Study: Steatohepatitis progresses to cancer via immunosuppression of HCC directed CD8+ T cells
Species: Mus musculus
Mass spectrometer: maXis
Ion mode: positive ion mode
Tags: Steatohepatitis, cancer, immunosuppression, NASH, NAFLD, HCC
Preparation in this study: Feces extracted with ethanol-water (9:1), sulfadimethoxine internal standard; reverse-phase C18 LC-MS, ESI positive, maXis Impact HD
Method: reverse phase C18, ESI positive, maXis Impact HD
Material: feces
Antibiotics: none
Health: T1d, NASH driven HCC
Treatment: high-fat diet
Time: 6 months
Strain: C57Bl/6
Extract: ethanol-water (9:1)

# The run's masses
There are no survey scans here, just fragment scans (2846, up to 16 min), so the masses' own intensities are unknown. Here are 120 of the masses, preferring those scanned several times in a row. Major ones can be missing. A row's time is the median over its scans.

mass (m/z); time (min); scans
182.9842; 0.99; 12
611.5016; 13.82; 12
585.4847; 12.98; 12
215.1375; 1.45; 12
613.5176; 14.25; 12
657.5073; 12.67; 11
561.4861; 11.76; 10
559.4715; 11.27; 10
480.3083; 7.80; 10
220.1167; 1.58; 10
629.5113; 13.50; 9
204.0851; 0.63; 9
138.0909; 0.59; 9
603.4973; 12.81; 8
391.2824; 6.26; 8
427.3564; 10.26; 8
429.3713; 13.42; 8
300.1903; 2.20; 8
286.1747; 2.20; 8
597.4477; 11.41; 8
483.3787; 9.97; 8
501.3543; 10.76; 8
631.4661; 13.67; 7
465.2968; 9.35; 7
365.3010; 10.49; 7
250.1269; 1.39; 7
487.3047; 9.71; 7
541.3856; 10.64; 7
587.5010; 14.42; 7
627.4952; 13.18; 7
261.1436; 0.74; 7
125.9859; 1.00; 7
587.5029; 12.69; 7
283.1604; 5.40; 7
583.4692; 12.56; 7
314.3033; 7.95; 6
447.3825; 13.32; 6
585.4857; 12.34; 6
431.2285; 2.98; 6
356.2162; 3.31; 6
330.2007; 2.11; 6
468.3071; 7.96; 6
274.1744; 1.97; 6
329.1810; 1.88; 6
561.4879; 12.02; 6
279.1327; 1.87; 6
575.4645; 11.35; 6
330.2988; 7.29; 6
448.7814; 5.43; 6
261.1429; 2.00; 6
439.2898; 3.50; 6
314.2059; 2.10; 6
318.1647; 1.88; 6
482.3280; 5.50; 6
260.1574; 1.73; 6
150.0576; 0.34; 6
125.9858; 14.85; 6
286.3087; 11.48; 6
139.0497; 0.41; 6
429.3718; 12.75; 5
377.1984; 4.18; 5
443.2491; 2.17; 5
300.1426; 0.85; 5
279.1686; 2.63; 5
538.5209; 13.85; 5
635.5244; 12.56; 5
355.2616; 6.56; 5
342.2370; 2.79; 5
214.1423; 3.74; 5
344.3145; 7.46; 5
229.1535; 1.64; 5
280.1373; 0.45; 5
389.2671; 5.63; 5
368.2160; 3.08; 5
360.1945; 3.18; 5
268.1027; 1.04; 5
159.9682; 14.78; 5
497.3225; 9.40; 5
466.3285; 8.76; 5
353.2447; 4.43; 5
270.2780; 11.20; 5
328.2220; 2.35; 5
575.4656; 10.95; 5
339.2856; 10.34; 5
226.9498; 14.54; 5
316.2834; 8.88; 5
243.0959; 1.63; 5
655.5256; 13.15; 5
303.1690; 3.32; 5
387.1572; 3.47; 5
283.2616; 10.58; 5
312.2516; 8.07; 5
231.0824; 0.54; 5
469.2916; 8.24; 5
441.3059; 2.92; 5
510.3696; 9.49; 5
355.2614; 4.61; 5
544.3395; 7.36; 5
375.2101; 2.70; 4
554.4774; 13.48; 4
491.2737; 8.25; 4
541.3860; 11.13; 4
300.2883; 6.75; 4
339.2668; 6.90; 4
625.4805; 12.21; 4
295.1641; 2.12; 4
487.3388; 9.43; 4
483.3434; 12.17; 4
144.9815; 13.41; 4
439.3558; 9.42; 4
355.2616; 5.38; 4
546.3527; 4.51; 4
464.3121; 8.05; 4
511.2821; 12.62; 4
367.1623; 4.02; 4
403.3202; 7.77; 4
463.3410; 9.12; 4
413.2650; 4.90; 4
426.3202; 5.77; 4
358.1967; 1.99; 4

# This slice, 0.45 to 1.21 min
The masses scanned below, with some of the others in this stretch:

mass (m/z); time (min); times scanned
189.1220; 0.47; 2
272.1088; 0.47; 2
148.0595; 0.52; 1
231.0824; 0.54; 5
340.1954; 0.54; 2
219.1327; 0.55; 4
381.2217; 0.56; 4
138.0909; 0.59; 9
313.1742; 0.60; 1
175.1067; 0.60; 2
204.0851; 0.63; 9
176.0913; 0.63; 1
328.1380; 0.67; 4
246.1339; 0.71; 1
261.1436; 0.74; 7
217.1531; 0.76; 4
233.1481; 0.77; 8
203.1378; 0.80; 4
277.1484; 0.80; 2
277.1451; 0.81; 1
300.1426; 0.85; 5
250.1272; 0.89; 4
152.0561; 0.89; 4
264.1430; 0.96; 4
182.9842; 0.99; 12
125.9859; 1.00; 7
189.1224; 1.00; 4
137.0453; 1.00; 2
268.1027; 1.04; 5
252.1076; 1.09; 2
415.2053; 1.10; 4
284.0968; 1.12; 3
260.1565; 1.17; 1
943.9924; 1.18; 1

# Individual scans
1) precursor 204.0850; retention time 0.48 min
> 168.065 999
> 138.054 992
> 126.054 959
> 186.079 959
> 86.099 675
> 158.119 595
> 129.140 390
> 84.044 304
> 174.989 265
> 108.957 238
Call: Ion formula C8H14NO5+; adduct and structure open.

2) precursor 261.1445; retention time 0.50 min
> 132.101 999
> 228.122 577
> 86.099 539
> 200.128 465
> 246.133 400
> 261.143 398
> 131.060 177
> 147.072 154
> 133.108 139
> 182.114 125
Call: Ion formula probably C11H21N2O5+. A better scan would help confirm this.

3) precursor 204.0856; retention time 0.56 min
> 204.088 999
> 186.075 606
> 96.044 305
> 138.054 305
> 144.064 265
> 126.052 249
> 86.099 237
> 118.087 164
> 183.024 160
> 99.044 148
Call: Ion formula C8H14NO5+; adduct and structure open.

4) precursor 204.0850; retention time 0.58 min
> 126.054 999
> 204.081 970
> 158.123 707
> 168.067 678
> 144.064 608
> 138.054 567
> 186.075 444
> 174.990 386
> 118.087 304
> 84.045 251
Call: Ion formula C8H14NO5+; adduct and structure open.

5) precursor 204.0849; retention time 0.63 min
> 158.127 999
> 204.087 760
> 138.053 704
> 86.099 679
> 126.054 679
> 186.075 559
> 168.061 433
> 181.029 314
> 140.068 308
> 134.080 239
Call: Ion formula C8H14NO5+; adduct and structure open.

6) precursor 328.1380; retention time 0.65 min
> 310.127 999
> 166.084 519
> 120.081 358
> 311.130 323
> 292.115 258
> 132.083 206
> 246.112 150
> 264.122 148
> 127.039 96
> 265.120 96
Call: Ion C15H22NO7+, likely [M+H]+ of C15H21NO7; structure open. Confidence 0.81.
Assigned peaks: 120.081: C8H10N+; 127.039: C6H7O3+; 246.112: C14H16NO3+; 264.122: C14H18NO4+ loss of CH2O2 + H2O; 292.115: C15H18NO5+ loss of 2 H2O; 310.127: C15H20NO6+ loss of H2O

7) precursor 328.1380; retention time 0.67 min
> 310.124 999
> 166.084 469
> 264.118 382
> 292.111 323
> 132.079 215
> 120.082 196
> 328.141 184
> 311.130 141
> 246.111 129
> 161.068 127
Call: Ion C15H22NO7+, likely [M+H]+ of C15H21NO7; structure open.

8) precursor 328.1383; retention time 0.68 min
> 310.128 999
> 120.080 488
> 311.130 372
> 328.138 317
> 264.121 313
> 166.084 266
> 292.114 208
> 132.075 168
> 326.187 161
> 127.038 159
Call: Ion C15H22NO7+, likely [M+H]+ of C15H21NO7; structure open. Confidence 0.83.
Assigned peaks: 120.080: C8H10N+; 127.038: C6H7O3+; 264.121: C14H18NO4+ loss of CH2O2 + H2O; 310.128: C15H20NO6+ loss of H2O; 328.138: precursor

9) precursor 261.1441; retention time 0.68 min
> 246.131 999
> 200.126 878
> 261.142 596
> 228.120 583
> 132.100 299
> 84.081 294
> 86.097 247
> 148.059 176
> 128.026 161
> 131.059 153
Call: Ion C11H21N2O5+, likely [M+H]+ of C11H20N2O5; structure open.

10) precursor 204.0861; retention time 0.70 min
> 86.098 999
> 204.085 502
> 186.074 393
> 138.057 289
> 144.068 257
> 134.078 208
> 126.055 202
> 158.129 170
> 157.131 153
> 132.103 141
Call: Ion C8H14NO5+, likely [M+H]+ of C8H13NO5; structure open.

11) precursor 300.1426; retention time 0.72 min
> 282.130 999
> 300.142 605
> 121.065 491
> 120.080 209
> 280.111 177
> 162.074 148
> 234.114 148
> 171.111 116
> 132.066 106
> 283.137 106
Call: Ion formula probably C14H22NO6+. A better scan would help confirm this.

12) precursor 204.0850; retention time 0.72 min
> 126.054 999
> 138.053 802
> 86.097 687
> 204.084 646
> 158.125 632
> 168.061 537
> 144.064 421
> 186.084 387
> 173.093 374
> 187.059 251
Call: Ion formula C8H14NO5+; adduct and structure open.

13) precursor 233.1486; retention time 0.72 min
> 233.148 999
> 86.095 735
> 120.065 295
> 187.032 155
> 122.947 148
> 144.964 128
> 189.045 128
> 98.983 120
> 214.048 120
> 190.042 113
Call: Ion C10H21N2O4+, likely [M+H]+ of C10H20N2O4; structure open.

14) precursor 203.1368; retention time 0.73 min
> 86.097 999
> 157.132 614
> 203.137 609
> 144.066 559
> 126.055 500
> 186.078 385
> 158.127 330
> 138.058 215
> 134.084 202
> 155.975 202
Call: Ion formula C9H19N2O3+; adduct and structure open. A better scan would help confirm this.

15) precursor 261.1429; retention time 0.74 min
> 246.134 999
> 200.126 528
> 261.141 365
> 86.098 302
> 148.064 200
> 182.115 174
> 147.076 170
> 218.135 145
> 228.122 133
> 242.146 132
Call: Ion formula probably C11H21N2O5+.

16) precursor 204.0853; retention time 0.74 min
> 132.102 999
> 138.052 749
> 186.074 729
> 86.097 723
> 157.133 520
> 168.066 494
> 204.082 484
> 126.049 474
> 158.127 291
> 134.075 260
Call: Ion C8H14NO5+, likely [M+H]+ of C8H13NO5; structure open.

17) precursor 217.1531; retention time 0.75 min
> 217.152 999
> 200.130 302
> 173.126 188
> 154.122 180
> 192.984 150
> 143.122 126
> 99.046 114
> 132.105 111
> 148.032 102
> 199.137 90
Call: Ion formula probably C10H21N2O3+. A better scan would help confirm this.

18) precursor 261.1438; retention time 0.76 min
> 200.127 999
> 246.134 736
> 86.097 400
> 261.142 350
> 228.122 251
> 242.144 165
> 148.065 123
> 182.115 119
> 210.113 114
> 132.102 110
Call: Ion C11H21N2O5+, likely [M+H]+ of C11H20N2O5; structure open. Confidence 0.81. Class: Carboxylic acids and derivatives.
Assigned peaks: 86.097: C5H12N+; 132.102: C6H14NO2+; 200.127: C10H18NO3+ loss of CH3NO2; 261.142: precursor

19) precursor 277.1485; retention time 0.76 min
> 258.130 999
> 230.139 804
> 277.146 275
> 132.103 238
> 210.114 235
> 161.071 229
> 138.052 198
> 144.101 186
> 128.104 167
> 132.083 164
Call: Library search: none. Formula: undetermined.

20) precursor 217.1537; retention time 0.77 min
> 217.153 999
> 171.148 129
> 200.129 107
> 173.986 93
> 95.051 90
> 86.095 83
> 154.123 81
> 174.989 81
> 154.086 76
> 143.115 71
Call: Ion C10H21N2O3+, likely [M+H]+ of C10H20N2O3; structure open.

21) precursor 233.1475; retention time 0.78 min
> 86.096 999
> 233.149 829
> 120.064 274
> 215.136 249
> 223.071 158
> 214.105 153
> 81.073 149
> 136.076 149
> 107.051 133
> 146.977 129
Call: Ion C10H21N2O4+, likely [M+H]+ of C10H20N2O4; structure open.

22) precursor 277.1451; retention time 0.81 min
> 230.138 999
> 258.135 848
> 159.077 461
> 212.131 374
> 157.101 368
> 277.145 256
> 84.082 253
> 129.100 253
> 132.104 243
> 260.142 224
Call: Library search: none. Formula: undetermined. Fragments with one fitting formula: 157.101 C12H13+.

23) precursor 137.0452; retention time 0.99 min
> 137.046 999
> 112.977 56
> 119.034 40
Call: Ion formula C5H5N4O+; adduct and structure open. A better scan would help confirm this.

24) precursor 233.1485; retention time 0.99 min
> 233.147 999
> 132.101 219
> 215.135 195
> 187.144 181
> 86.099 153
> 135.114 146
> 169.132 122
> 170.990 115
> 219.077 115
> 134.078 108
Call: Ion C10H21N2O4+, likely [M+H]+ of C10H20N2O4; structure open.

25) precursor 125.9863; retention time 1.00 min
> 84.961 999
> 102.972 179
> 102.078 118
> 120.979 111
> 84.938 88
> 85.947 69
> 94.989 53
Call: Likely calcium adduct ion: CaC3H4NO2+. Confidence 0.65.

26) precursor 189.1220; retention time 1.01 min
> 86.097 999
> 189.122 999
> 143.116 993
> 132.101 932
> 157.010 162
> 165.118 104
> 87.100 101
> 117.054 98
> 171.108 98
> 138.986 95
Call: Ion formula C8H17N2O3+; adduct and structure open. A better scan would help confirm this.

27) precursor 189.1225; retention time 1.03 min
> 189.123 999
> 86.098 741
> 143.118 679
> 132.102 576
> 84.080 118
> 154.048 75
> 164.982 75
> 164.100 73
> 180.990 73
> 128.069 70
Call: Ion C8H17N2O3+, likely [M+H]+ of C8H16N2O3; structure open. Confidence 0.93. Class: Carboxylic acids and derivatives. A better scan would help confirm this.
Possible structures for C8H16N2O3 [M+H]+ (probability): Gly-Ile, CCC(C)C(NC(=O)CN)C(=O)O 15%; not listed 85%
Assigned peaks: 84.080: C5H10N+; 128.069: C6H10NO2+ loss of C2H7NO; 132.102: C6H14NO2+ loss of C2H3NO; 143.118: C7H15N2O+ loss of CH2O2; 189.123: precursor

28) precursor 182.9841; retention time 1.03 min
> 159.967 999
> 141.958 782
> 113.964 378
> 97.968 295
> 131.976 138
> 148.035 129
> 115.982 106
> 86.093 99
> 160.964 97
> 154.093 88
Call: Reads as inorganic or metal-containing ion. Confidence 0.80.

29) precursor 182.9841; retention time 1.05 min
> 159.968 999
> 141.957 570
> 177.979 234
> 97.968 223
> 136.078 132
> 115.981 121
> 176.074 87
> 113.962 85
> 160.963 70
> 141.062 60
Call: Reads as inorganic or metal-containing ion. Confidence 0.80.

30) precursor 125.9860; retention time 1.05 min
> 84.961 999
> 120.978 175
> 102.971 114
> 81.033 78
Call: Likely calcium adduct ion: CaC3H4NO2+. Confidence 0.65.

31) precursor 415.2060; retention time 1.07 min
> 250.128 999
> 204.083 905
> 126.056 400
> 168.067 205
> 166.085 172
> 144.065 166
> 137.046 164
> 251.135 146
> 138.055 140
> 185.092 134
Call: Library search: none. Formula: undetermined. Fragments with one fitting formula: 144.065 C6H10NO3+.

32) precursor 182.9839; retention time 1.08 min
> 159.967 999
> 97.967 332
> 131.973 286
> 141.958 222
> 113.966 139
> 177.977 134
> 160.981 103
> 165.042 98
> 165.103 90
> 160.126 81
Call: Reads as inorganic or metal-containing ion. Confidence 0.80.

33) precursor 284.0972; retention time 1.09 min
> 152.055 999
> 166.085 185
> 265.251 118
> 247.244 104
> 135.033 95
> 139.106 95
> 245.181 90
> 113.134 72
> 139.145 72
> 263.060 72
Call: Ion C10H14N5O5+, likely [M+H]+ of C10H13N5O5; structure open. A better scan would help confirm this. Confidence 0.78.
Assigned peaks: 152.055: C4H10NO5+

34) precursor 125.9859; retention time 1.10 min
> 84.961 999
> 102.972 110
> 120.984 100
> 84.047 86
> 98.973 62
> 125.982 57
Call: Likely calcium adduct ion: CaC3H4NO2+. Confidence 0.65.

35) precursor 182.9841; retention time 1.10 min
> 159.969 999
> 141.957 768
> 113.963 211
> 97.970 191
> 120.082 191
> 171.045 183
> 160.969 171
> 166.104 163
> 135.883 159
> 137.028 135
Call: Reads as inorganic or metal-containing ion. A better scan would help confirm this. Confidence 0.78.

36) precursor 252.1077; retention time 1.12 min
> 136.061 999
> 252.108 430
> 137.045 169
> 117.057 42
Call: [M+H]+ of C10H13N5O3; best candidate, uncertain: Deoxyadenosine, Nc1ncnc2c1ncn2C1CC(O)C(CO)O1. Confidence 0.60.
Possible structures for C10H13N5O3 [M+H]+ (probability): Deoxyadenosine, Nc1ncnc2c1ncn2C1CC(O)C(CO)O1 60%; 5'-deoxyadenosine, CC1OC(n2cnc3c(N)ncnc32)C(O)C1O 4%; cordycepin, Nc1ncnc2c1ncn2C1OC(CO)CC1O 4%; not listed 32%
Assigned peaks: 136.061: C5H6N5+; 137.045: C5H5N4O+; 252.108: precursor

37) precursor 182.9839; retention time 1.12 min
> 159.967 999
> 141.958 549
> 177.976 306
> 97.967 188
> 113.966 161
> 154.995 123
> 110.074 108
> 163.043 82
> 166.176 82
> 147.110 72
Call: Reads as inorganic or metal-containing ion. Confidence 0.80.

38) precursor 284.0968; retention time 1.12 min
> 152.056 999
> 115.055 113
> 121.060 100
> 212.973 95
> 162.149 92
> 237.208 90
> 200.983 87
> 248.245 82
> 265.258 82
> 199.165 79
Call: Ion formula probably C10H14N5O5+. Confidence 0.87.
Possible structures for C10H13N5O5 [M+H]+ (probability): Guanosine, Nc1nc2c(ncn2C2OC(CO)C(O)C2O)c(=O)[nH]1 15%; not listed 85%
Assigned peaks: 121.060: C3H9N2O3+; 152.056: C5H6N5O+

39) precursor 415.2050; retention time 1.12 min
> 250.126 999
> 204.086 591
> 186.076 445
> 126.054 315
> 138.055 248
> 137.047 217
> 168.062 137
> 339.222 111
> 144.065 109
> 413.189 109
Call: Ion formula probably C19H31N2O8+. Confidence 0.58. Class: Organooxygen compounds.
Assigned peaks: 126.054: C6H8NO2+; 137.047: C7H7NO2+•; 138.055: C7H8NO2+; 144.065: C6H10NO3+; 186.076: C8H12NO4+; 204.086: C8H14NO5+; 250.126: C10H20NO6+

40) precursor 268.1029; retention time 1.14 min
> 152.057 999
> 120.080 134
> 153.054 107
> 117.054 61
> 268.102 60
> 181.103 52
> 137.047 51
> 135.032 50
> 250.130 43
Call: [M+H]+ of C10H13N5O4; best candidate, uncertain: 2'-Deoxyguanosine, N=c1nc(O)c2ncn(C3CC(O)C(CO)O3)c2[nH]1. Confidence 0.56. Class: Purine nucleosides.
Possible structures for C10H13N5O4 [M+H]+ (probability): 2'-Deoxyguanosine, N=c1nc(O)c2ncn(C3CC(O)C(CO)O3)c2[nH]1 56%; Nc1nc(=O)c2ncn(C3OC(CO)CC3O)c2[nH]1 4%; not listed 40%
Assigned peaks: 117.054: C5H9O3+; 120.080: C8H10N+; 152.057: C5H6N5O+; 268.102: precursor

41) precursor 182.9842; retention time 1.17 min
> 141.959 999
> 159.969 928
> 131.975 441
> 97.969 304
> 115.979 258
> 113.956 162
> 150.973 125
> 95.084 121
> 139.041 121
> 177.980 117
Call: Reads as inorganic or metal-containing ion. Confidence 0.80.

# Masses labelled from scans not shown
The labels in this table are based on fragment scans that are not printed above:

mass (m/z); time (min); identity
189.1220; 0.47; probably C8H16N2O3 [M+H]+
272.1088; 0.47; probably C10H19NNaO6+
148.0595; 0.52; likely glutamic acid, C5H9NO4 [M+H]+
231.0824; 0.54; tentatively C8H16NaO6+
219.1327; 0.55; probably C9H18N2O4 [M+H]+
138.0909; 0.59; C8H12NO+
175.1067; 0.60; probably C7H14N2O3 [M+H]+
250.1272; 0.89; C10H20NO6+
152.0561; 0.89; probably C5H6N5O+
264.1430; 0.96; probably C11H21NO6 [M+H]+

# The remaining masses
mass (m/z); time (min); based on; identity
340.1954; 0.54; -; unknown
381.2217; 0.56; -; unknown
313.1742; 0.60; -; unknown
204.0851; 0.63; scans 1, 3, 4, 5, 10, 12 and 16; probably C8H13NO5 [M+H]+
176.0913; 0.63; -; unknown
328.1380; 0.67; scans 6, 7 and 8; probably C15H21NO7 [M+H]+
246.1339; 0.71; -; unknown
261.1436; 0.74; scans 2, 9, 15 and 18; probably C11H20N2O5 [M+H]+
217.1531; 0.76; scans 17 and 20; probably C10H20N2O3 [M+H]+
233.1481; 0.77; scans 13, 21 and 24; probably C10H20N2O4 [M+H]+
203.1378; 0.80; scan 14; probably C9H19N2O3+
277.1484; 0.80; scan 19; unknown
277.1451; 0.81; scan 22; unknown
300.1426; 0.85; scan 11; tentatively C14H22NO6+
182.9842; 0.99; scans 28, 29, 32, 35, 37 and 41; probably an inorganic or metal-containing ion
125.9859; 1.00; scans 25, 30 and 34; probably a calcium adduct ion
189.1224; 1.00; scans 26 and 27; probably C8H16N2O3 [M+H]+
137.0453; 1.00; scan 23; probably C5H5N4O+
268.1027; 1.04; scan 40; tentatively 2'-Deoxyguanosine, C10H13N5O4 [M+H]+
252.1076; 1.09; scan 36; tentatively Deoxyadenosine, C10H13N5O3 [M+H]+
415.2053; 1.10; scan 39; tentatively C19H31N2O8+
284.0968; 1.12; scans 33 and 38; probably C10H13N5O5 [M+H]+
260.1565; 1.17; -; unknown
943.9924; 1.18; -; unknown